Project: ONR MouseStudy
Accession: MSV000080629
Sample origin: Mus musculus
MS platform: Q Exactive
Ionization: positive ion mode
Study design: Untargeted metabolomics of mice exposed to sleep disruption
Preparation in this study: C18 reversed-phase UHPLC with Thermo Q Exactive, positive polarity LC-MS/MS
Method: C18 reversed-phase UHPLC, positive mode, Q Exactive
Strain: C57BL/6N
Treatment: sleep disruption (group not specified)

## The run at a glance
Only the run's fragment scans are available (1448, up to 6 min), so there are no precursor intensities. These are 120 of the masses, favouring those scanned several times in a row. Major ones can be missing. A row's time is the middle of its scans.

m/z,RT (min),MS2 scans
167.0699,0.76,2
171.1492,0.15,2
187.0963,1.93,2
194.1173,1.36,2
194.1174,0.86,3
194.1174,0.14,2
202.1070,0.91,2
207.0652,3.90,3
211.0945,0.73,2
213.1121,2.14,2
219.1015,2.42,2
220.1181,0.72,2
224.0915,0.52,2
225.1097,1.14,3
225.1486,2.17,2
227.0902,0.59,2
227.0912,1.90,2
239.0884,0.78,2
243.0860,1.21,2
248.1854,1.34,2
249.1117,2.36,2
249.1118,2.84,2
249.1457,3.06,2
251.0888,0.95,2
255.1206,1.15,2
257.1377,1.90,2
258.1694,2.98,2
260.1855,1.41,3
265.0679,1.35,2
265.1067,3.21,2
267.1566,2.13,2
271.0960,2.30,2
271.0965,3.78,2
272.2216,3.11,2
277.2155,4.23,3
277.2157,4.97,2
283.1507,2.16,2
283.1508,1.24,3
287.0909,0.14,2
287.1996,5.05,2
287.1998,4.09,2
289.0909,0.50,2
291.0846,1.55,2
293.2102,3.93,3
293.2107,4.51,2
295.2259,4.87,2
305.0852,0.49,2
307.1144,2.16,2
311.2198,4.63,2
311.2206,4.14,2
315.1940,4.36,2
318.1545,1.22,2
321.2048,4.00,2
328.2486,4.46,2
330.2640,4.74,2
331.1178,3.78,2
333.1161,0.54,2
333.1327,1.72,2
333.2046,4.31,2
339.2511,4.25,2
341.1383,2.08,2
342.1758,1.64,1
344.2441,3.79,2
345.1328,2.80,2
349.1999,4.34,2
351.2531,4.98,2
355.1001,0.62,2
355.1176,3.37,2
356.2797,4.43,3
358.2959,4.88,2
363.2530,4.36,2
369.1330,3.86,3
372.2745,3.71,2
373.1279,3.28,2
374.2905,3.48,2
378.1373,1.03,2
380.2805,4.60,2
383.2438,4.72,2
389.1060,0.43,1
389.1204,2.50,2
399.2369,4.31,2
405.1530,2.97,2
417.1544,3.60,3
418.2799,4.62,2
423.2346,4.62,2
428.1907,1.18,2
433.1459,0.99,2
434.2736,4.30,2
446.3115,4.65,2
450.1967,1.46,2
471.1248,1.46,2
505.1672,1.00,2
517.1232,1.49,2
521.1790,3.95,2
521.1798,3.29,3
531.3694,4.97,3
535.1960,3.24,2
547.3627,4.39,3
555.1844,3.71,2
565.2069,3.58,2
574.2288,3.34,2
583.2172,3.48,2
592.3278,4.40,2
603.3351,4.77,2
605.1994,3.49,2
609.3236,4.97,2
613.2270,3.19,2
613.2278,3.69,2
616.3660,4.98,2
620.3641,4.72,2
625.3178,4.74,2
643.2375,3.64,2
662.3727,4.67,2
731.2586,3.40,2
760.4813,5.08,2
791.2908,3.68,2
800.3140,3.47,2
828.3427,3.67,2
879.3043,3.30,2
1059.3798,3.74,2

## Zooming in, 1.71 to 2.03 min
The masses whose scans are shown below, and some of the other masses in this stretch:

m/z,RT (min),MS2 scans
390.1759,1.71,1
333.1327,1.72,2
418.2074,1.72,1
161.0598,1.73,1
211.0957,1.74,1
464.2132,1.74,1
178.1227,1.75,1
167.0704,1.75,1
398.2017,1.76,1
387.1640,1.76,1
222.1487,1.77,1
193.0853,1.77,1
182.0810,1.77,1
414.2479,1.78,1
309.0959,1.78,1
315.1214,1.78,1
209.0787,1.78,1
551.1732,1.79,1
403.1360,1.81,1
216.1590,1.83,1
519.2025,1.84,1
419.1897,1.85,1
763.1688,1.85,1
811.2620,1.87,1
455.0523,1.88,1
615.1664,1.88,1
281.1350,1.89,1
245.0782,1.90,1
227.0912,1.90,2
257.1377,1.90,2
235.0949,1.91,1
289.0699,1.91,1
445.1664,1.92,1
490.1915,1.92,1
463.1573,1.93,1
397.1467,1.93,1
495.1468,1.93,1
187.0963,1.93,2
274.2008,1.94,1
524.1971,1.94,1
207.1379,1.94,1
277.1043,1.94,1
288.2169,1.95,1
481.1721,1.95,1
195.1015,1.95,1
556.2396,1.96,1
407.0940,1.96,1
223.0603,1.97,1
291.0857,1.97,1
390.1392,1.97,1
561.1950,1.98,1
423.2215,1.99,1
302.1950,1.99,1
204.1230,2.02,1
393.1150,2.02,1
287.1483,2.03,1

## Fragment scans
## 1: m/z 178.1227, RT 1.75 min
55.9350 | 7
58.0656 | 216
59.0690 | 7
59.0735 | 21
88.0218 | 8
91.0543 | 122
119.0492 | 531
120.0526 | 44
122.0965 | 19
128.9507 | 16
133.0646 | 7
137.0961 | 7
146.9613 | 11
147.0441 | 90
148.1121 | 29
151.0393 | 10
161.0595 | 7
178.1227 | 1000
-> Ion formula C11H16NO+; adduct and structure open. Estimated probability 1.00.
Fragment ions:
  m/z 58.0656 C3H8N+
  m/z 91.0543 C7H7+ loss of C4H9NO
  m/z 119.0492 C8H7O+ loss of C3H9N
  m/z 148.1121 C10H14N+ loss of CH2O
  m/z 178.1227 C11H16NO+ precursor
Ranked candidates for C11H16NO [M]+:
  (3-formylphenyl)methyl-trimethylazanium, C[N+](C)(C)Cc1cccc(C=O)c1, p=34%
  (2-formylphenyl)methyl-trimethylazanium, C[N+](C)(C)Cc1ccccc1C=O, p=27%
  trimethyl(phenacyl)azanium, C[N+](C)(C)CC(=O)c1ccccc1, p=16%
  (4-formylphenyl)methyl-trimethylazanium, C[N+](C)(C)Cc1ccc(C=O)cc1, p=4%
  something else, p=19%

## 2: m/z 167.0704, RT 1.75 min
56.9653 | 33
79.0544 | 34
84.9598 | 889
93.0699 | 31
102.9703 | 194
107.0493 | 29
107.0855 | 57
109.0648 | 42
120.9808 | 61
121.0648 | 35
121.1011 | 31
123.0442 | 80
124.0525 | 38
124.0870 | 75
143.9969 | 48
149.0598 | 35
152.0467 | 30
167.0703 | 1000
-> Ion formula C9H11O3+; adduct and structure open. May be an in-source fragment. Some main peaks are unassigned, so the spectrum may be mixed.

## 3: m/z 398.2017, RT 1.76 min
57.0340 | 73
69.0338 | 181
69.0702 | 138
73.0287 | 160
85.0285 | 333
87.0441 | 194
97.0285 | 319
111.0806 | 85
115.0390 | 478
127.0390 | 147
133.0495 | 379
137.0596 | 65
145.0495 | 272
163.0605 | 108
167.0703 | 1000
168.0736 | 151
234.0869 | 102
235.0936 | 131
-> Ion C16H32NO10+, likely [M+NH4]+ of C16H28O10; structure open. A better scan would help confirm this. Estimated probability 0.92.
Fragment ions:
  m/z 57.0340 C3H5O+
  m/z 69.0338 C4H5O+
  m/z 69.0702 C5H9+
  m/z 73.0287 C3H5O2+
  m/z 85.0285 C4H5O2+
  m/z 87.0441 C4H7O2+
  m/z 97.0285 C5H5O2+
  m/z 111.0806 C7H11O+
  m/z 115.0390 C5H7O3+
  m/z 127.0390 C6H7O3+
  m/z 133.0495 C5H9O4+
  m/z 145.0495 C6H9O4+
  m/z 163.0605 C6H11O5+
  m/z 167.0703 C9H11O3+

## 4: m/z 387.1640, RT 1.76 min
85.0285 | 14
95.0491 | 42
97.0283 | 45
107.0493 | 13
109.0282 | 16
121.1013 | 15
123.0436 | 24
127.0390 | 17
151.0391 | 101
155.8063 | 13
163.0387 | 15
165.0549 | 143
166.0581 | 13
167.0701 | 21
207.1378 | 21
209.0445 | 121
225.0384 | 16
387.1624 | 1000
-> Ranked ion formulas (unconfirmed): C18H27O9+ 0.75. Top candidate: [M+H]+ of C18H26O9. Assuming C18H27O9+: assigned product ions: 225.0384 C10H9O6+, 209.0445 C10H9O5+, 207.1378 C13H19O2+, 167.0701 C9H11O3+, 165.0549 C9H9O3+, 163.0387 C9H7O3+, 151.0391 C8H7O3+, 127.0390 C6H7O3+, 123.0436 C7H7O2+, 121.1013 C9H13+, 109.0282 C6H5O2+, 107.0493 C7H7O+, 97.0283 C5H5O2+, 95.0491 C6H7O+, 85.0285 C4H5O2+.

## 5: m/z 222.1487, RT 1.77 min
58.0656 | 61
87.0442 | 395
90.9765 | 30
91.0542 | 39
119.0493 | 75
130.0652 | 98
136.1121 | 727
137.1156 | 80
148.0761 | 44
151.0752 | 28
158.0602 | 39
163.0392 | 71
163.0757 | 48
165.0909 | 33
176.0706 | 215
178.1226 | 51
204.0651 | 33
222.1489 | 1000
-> Ion formula C13H20NO2+; adduct and structure open. Estimated probability 0.90.
Fragment ions:
  m/z 58.0656 C3H8N+
  m/z 87.0442 C4H7O2+
  m/z 91.0542 C7H7+
  m/z 119.0493 C8H7O+
  m/z 136.1121 C9H14N+ loss of C4H6O2
  m/z 148.0761 C9H10NO+ loss of C4H10O
  m/z 163.0757 C10H11O2+ loss of C3H9N
  m/z 165.0909 C10H13O2+ loss of C3H7N
  m/z 178.1226 C11H16NO+ loss of C2H4O
  m/z 222.1489 C13H20NO2+ precursor

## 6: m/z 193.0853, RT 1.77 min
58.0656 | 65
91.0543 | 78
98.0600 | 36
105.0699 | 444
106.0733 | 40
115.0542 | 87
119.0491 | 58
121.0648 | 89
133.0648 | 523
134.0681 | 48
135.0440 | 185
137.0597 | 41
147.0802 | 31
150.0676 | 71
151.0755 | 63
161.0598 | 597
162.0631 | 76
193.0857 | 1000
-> Ion formula C11H13O3+; adduct and structure open. Estimated probability 1.00.
Fragment ions:
  m/z 91.0543 C7H7+
  m/z 105.0699 C8H9+ loss of C3H4O3
  m/z 115.0542 C9H7+ loss of C2H6O3
  m/z 119.0491 C8H7O+ loss of C3H6O2
  m/z 121.0648 C8H9O+ loss of C3H4O2
  m/z 133.0648 C9H9O+ loss of C2H4O2
  m/z 135.0440 C8H7O2+ loss of C3H6O
  m/z 147.0802 C10H11O+ loss of CH2O2
  m/z 150.0676 C9H10O2+•
  m/z 151.0755 C9H11O2+ loss of C2H2O
  m/z 161.0598 C10H9O2+ loss of CH4O
  m/z 193.0857 C11H13O3+ precursor

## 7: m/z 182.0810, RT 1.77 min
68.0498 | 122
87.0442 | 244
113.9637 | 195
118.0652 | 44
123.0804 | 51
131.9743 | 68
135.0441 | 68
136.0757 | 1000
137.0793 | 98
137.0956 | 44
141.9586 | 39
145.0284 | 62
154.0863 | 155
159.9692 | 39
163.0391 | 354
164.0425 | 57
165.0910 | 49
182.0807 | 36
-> Ion C9H12NO3+, likely [M+H]+ of C9H11NO3; structure open. Estimated probability 0.81.
Fragment ions:
  m/z 68.0498 C4H6N+
  m/z 87.0442 C4H7O2+ loss of C5H5NO
  m/z 118.0652 C8H8N+ loss of CH2O2 + H2O
  m/z 123.0804 C8H11O+ loss of CHNO2
  m/z 135.0441 C8H7O2+ loss of CH5NO
  m/z 136.0757 C8H10NO+ loss of CH2O2
  m/z 154.0863 C8H12NO2+ loss of CO
  m/z 182.0807 C9H12NO3+ precursor

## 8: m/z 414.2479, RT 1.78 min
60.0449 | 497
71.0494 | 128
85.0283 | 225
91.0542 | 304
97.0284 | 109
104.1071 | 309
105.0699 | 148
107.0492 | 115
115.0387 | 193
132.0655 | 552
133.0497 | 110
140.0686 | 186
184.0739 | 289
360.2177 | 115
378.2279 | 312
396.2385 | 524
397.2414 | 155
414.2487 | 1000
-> Ion C21H36NO7+; neutral C21H35NO7, RDBE 5; structure open.
Fragment ions:
  m/z 60.0449 C2H6NO+
  m/z 71.0494 C4H7O+
  m/z 85.0283 C4H5O2+
  m/z 91.0542 C7H7+
  m/z 97.0284 C5H5O2+
  m/z 104.1071 C5H14NO+
  m/z 105.0699 C8H9+
  m/z 107.0492 C7H7O+
  m/z 115.0387 C5H7O3+
  m/z 132.0655 C5H10NO3+
  m/z 133.0497 C5H9O4+
  m/z 360.2177 C21H30NO4+ loss of 3 H2O
  m/z 378.2279 C21H32NO5+ loss of 2 H2O
  m/z 396.2385 C21H34NO6+ loss of H2O
  m/z 414.2487 C21H36NO7+ precursor

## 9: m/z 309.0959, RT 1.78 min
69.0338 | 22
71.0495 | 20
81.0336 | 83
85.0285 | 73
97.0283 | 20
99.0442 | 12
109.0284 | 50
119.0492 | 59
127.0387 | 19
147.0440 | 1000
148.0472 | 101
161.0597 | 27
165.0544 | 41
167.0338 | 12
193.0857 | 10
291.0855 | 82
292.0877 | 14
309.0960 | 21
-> Ion formula C15H17O7+; adduct and structure open. Estimated probability 1.00. Class: Cinnamic acids and derivatives.
Fragment ions:
  m/z 81.0336 C5H5O+
  m/z 85.0285 C4H5O2+
  m/z 109.0284 C6H5O2+
  m/z 119.0492 C8H7O+
  m/z 147.0440 C9H7O2+
  m/z 165.0544 C9H9O3+
  m/z 291.0855 C15H15O6+ loss of H2O
  m/z 309.0960 C15H17O7+ precursor

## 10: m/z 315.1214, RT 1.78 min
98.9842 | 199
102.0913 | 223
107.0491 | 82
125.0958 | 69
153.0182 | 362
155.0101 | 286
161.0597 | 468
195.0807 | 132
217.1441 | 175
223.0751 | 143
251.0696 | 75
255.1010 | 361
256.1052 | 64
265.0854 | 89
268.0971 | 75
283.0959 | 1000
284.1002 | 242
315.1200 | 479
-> Ion formula C18H19O5+; adduct and structure open. Estimated probability 0.99.
Fragment ions:
  m/z 107.0491 C7H7O+
  m/z 125.0958 C8H13O+
  m/z 153.0182 C7H5O4+
  m/z 161.0597 C10H9O2+
  m/z 195.0807 C14H11O+
  m/z 223.0751 C15H11O2+ loss of C3H8O3
  m/z 251.0696 C16H11O3+
  m/z 255.1010 C16H15O3+ loss of C2H4O2
  m/z 265.0854 C17H13O3+
  m/z 283.0959 C17H15O4+ loss of CH4O
  m/z 315.1200 C18H19O5+ precursor

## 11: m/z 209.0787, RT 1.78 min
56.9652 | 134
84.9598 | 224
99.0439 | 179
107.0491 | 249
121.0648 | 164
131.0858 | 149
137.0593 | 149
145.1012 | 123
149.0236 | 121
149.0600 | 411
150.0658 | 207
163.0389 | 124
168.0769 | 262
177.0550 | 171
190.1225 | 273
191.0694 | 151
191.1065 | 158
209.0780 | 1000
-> Precursor loses H2O to 191.0694.

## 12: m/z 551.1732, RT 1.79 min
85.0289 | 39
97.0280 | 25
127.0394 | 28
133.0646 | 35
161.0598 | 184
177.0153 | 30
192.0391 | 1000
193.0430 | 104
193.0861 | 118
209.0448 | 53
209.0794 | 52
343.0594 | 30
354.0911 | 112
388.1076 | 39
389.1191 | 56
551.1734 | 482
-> Tentative composition C24H32NaO13+. Estimated probability 0.81.
Fragment ions:
  m/z 161.0598 C10H9O2+
  m/z 192.0391 C8H9NaO4+•
  m/z 193.0861 C11H13O3+
  m/z 209.0448 C10H9O5+
  m/z 209.0794 C9H14NaO4+
  m/z 354.0911 C14H19NaO9+•
  m/z 389.1191 C18H22NaO8+
  m/z 551.1734 C24H32NaO13+ precursor

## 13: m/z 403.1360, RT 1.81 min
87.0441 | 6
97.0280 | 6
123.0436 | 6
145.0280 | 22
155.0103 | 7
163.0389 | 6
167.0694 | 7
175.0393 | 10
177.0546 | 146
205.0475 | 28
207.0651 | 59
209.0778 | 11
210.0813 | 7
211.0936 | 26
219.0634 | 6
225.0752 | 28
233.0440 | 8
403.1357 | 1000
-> Tentative composition C19H24NaO8+. Estimated probability 0.63.
Fragment ions:
  m/z 87.0441 C4H7O2+
  m/z 97.0280 C5H5O2+
  m/z 145.0280 C9H5O2+
  m/z 163.0389 C9H7O3+
  m/z 167.0694 C9H11O3+
  m/z 175.0393 C10H7O3+
  m/z 177.0546 C10H9O3+
  m/z 205.0475 C9H10NaO4+
  m/z 207.0651 C11H11O4+
  m/z 209.0778 C9H14NaO4+
  m/z 211.0936 C9H16NaO4+
  m/z 219.0634 C10H12NaO4+
  m/z 225.0752 C11H13O5+
  m/z 233.0440 C12H9O5+
  m/z 403.1357 C19H24NaO8+ precursor

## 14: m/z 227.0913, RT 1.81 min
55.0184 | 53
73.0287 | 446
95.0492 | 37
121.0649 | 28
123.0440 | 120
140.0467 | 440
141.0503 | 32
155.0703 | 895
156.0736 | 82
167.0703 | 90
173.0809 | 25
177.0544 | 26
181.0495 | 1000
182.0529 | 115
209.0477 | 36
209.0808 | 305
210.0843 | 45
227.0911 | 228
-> [M+H]+ of C11H14O5, probably COc1cc(C(=O)CCO)cc(OC)c1O. Estimated probability 0.73. Class: Organooxygen compounds.
Fragment ions:
  m/z 55.0184 C3H3O+
  m/z 73.0287 C3H5O2+
  m/z 123.0440 C7H7O2+
  m/z 140.0467 C7H8O3+•
  m/z 155.0703 C8H11O3+ from *c1cc(OC)c(O)c(OC)c1
  m/z 167.0703 C9H11O3+ loss of C2H4O2
  m/z 181.0495 C9H9O4+ loss of C2H6O
  m/z 209.0808 C11H13O4+ loss of H2O
  m/z 227.0911 C11H15O5+ precursor
Ranked candidates for C11H14O5 [M+H]+:
  COc1cc(C(=O)CCO)cc(OC)c1O, p=73%
  something else, p=27%

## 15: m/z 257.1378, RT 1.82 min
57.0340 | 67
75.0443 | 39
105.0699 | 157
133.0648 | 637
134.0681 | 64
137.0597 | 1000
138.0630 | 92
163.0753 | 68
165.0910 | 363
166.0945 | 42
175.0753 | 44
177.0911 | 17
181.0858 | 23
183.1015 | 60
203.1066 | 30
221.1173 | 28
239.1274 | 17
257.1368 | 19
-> Ion formula C13H21O5+; adduct and structure open. Estimated probability 1.00. Class: Phenol ethers.
Fragment ions:
  m/z 57.0340 C3H5O+
  m/z 105.0699 C8H9+
  m/z 133.0648 C9H9O+
  m/z 163.0753 C10H11O2+
  m/z 165.0910 C10H13O2+ loss of C3H8O3
  m/z 175.0753 C11H11O2+
  m/z 183.1015 C10H15O3+ loss of C3H6O2
  m/z 257.1368 C13H21O5+ precursor

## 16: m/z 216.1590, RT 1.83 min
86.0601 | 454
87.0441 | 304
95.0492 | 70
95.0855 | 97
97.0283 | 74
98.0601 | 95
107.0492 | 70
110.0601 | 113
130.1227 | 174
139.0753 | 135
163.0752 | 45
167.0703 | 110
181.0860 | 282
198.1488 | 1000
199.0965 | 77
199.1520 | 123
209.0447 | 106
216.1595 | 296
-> Ion C11H22NO3+, likely [M+H]+ of C11H21NO3; structure open. Estimated probability 0.93.
Fragment ions:
  m/z 86.0601 C4H8NO+
  m/z 87.0441 C4H7O2+
  m/z 95.0492 C6H7O+
  m/z 95.0855 C7H11+
  m/z 97.0283 C5H5O2+
  m/z 98.0601 C5H8NO+
  m/z 107.0492 C7H7O+
  m/z 110.0601 C6H8NO+
  m/z 130.1227 C7H16NO+ loss of C4H6O2
  m/z 139.0753 C8H11O2+
  m/z 198.1488 C11H20NO2+ loss of H2O
  m/z 216.1595 C11H22NO3+ precursor

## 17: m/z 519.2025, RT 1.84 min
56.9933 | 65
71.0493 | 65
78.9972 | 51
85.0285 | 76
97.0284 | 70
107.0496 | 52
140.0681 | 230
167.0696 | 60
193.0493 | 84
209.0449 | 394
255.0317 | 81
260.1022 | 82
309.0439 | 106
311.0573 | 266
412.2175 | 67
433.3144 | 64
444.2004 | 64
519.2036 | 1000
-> By mass alone: 107.0496 C7H7O+, 85.0285 C4H5O2+.

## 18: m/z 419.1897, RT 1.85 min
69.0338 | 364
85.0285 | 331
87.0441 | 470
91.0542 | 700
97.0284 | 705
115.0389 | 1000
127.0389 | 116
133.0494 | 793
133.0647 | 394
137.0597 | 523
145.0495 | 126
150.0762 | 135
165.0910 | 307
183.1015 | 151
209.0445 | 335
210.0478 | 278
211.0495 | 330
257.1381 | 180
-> Ion C19H31O10+, likely [M+H]+ of C19H30O10; structure open. Estimated probability 0.84.
Fragment ions:
  m/z 69.0338 C4H5O+
  m/z 85.0285 C4H5O2+
  m/z 87.0441 C4H7O2+
  m/z 91.0542 C7H7+
  m/z 97.0284 C5H5O2+
  m/z 115.0389 C5H7O3+
  m/z 127.0389 C6H7O3+
  m/z 133.0494 C5H9O4+
  m/z 133.0647 C9H9O+
  m/z 145.0495 C6H9O4+
  m/z 165.0910 C10H13O2+
  m/z 183.1015 C10H15O3+
  m/z 209.0445 C10H9O5+
  m/z 257.1381 C13H21O5+
Ranked candidates for C19H30O10 [M+H]+:
  OCC1(O)COC(OCC2OC(OC=C3CCC4CC3C4)C(O)C(O)C2O)C1O (in silico), p=8%
  COc1cc(CCCO)ccc1OC(CO)COC1OC(CO)C(O)C(O)C1O, p=4%
  something else, p=88%

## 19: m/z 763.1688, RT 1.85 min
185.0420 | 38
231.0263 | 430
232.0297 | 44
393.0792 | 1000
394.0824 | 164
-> Ion formula C32H36NaO20+; adduct and structure open. Estimated probability 0.99.
Fragment ions:
  m/z 231.0263 C10H8NaO5+

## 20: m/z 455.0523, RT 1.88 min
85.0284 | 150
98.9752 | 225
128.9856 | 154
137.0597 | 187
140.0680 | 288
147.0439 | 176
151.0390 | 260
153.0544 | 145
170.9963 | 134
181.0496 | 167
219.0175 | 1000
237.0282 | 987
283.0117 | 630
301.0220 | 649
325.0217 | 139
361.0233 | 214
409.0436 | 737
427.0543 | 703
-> Likely metal adduct ion. Estimated probability 0.52.

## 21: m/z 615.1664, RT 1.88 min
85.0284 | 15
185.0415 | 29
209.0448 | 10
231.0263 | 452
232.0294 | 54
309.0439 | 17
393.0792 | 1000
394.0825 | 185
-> Ion C28H32NaO14+, likely [M+Na]+ of C28H32O14; structure open. Estimated probability 0.90.
Fragment ions:
  m/z 231.0263 C10H8NaO5+

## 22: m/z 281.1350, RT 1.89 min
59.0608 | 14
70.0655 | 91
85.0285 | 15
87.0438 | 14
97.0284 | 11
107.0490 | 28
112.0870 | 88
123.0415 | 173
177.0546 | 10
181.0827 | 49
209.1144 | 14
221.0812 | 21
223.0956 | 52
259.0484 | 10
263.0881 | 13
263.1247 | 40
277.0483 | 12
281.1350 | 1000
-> Precursor loses H2O to 263.1247. Ranked ion formulas (unconfirmed): C11H17N6O3+ 0.75. Top candidate: [M+H]+ of C11H16N6O3. Assuming C11H17N6O3+: assigned ions: 263.1247 C11H15N6O2+, 209.1144 C8H13N6O+, 181.0827 C6H9N6O+, 112.0870 C5H10N3+, 107.0490 C7H7O+, 97.0284 C5H5O2+, 87.0438 C4H7O2+, 85.0285 C4H5O2+, 70.0655 C4H8N+, 59.0608 C2H7N2+.

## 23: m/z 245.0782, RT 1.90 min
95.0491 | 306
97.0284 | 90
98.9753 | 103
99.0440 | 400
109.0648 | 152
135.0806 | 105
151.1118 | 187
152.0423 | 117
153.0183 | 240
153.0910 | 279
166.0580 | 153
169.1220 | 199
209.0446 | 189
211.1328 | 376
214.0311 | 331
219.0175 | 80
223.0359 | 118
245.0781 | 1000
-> Tentative composition C12H14NaO4+.

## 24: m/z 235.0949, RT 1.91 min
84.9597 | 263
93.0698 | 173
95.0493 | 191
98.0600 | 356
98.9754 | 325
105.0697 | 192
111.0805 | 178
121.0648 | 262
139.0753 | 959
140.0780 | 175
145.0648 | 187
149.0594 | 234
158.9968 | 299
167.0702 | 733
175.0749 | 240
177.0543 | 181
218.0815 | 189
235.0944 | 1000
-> Tentative composition C11H16NaO4+. The call may need more than this one scan. Estimated probability 0.69.
Fragment ions:
  m/z 93.0698 C7H9+
  m/z 95.0493 C6H7O+
  m/z 105.0697 C8H9+
  m/z 111.0805 C7H11O+
  m/z 121.0648 C8H9O+
  m/z 139.0753 C8H11O2+ loss of C3H5NaO2
  m/z 145.0648 C10H9O+
  m/z 149.0594 C9H9O2+
  m/z 167.0702 C9H11O3+ loss of C2H5NaO
  m/z 175.0749 C11H11O2+
  m/z 235.0944 C11H16NaO4+ precursor

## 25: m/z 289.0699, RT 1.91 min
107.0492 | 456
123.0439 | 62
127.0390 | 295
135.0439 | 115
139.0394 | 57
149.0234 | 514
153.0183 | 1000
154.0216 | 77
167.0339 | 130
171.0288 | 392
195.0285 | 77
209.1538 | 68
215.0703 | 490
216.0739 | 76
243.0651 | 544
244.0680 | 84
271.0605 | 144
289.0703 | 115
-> Neutral formula C15H12O6 ([M+H]+); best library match Dihydrokaempferol, SMILES O=C1c2c(O)cc(O)cc2OC(c2ccc(O)cc2)C1O. No standard was run, so an isomer is possible.
Fragment ions:
  m/z 107.0492 C7H7O+
  m/z 123.0439 C7H7O2+
  m/z 127.0390 C6H7O3+
  m/z 135.0439 C8H7O2+
  m/z 139.0394 C7H7O3+
  m/z 149.0234 C8H5O3+
  m/z 153.0183 C7H5O4+
  m/z 167.0339 C8H7O4+
  m/z 195.0285 C9H7O5+ from *C1Oc2cc(O)cc(O)c2C(=O)C1O
  m/z 215.0703 C13H11O3+ loss of C2H2O3
  m/z 243.0651 C14H11O4+ loss of CH2O2
  m/z 271.0605 C15H11O5+ loss of H2O
  m/z 289.0703 C15H13O6+ precursor

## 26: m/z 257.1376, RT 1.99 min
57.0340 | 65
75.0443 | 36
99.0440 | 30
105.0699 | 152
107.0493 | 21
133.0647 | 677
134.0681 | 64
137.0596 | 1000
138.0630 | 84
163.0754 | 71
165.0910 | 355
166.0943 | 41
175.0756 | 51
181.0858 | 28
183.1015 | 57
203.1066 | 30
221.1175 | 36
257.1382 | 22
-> Ion C13H21O5+, likely [M+H]+ of C13H20O5; structure open. Estimated probability 0.97.
Fragment ions:
  m/z 57.0340 C3H5O+
  m/z 105.0699 C8H9+
  m/z 133.0647 C9H9O+
  m/z 163.0754 C10H11O2+
  m/z 165.0910 C10H13O2+ loss of C3H8O3
  m/z 175.0756 C11H11O2+
  m/z 183.1015 C10H15O3+ loss of C3H6O2
  m/z 257.1382 C13H21O5+ precursor
Ranked candidates for C13H20O5 [M+H]+:
  2-[4-(3-Hydroxypropyl)-2-methoxyphenoxy]-1,3-propanediol, COc1cc(CCCO)ccc1OC(CO)CO, p=18%
  something else, p=82%

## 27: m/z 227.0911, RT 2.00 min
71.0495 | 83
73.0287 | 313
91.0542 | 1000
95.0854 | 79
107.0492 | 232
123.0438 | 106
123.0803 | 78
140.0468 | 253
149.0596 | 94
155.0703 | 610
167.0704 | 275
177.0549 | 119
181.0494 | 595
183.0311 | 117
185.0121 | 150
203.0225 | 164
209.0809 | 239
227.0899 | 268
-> Ion C11H15O5+, likely [M+H]+ of C11H14O5; structure open. Estimated probability 0.99. Class: Organooxygen compounds.
Fragment ions:
  m/z 71.0495 C4H7O+
  m/z 73.0287 C3H5O2+
  m/z 91.0542 C7H7+
  m/z 95.0854 C7H11+
  m/z 107.0492 C7H7O+
  m/z 123.0438 C7H7O2+
  m/z 123.0803 C8H11O+
  m/z 140.0468 C7H8O3+•
  m/z 149.0596 C9H9O2+ loss of C2H6O3
  m/z 155.0703 C8H11O3+ loss of C3H4O2
  m/z 167.0704 C9H11O3+ loss of C2H4O2
  m/z 177.0549 C10H9O3+
  m/z 181.0494 C9H9O4+ loss of C2H6O
  m/z 209.0809 C11H13O4+ loss of H2O
  m/z 227.0899 C11H15O5+ precursor
Ranked candidates for C11H14O5 [M+H]+:
  COc1cc(C(=O)CCO)cc(OC)c1O, p=12%
  3-hydroxy-1-(2-hydroxy-4,5-dimethoxyphenyl)propan-1-one, COc1cc(O)c(C(=O)CCO)cc1OC, p=5%
  something else, p=83%

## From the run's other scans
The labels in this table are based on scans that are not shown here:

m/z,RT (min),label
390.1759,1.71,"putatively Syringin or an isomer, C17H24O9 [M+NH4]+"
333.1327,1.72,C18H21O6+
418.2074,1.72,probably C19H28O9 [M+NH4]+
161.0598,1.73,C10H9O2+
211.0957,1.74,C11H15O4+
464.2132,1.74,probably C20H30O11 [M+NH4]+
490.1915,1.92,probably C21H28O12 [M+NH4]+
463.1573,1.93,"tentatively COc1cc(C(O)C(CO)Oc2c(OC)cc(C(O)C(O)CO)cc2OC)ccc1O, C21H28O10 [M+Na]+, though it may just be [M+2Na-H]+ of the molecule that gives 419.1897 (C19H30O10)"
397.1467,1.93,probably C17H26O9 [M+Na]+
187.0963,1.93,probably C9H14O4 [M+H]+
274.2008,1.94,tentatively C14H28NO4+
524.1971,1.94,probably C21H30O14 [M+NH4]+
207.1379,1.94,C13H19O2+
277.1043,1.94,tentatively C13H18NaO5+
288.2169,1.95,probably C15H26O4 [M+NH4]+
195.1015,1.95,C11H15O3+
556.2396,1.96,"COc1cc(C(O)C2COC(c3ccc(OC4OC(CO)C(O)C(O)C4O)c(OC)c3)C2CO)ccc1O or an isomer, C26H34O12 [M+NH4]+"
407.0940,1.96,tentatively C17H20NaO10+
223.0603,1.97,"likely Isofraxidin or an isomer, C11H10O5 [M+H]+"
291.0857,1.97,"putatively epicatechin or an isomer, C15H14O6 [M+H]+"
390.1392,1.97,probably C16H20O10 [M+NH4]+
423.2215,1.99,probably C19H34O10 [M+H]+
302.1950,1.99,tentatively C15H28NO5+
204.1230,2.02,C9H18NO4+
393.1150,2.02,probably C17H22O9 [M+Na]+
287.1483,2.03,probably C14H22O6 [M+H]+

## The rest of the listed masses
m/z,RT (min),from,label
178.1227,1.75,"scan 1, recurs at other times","C11H16NO+ (perhaps background, or a peak's tail)"
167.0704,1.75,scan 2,probably C9H11O3+ (the spectrum may be mixed)
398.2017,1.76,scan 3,probably C16H28O10 [M+NH4]+
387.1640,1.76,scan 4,unknown
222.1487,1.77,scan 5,C13H20NO2+
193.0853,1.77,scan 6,C11H13O3+
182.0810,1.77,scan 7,probably C9H11NO3 [M+H]+
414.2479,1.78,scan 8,C21H36NO7+
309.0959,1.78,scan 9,C15H17O7+
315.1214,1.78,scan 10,C18H19O5+
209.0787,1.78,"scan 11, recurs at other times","unknown (perhaps background, or a peak's tail)"
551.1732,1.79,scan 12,tentatively C24H32NaO13+
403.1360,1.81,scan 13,tentatively C19H24NaO8+
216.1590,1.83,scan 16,probably C11H21NO3 [M+H]+
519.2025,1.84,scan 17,unknown
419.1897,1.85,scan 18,probably C19H30O10 [M+H]+
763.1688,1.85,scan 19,C32H36NaO20+
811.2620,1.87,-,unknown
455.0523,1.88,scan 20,probably a metal adduct ion
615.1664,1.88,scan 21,probably C28H32O14 [M+Na]+
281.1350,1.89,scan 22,unknown
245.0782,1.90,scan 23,tentatively C12H14NaO4+
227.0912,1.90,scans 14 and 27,"likely COc1cc(C(=O)CCO)cc(OC)c1O, C11H14O5 [M+H]+"
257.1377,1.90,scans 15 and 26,probably C13H20O5 [M+H]+
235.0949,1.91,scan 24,tentatively C11H16NaO4+
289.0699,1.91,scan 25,"putatively Dihydrokaempferol, C15H12O6 [M+H]+"
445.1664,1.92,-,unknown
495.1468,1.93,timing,probably [M+Na]+ of the molecule that gives 490.1915 (C21H28O12)
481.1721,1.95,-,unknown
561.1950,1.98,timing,probably [M+Na]+ of the molecule that gives 556.2396 (C26H34O12)

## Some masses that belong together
- At 1.92 min, 2 masses probably come from one molecule, C21H28O12: 490.1915 [M+NH4]+ and 495.1468 [M+Na]+.
- At 1.96 min, 2 masses probably come from one molecule, COc1cc(C(O)C2COC(c3ccc(OC4OC(CO)C(O)C(O)C4O)c(OC)c3)C2CO)ccc1O or an isomer (C26H34O12): 556.2396 [M+NH4]+ and 561.1950 [M+Na]+.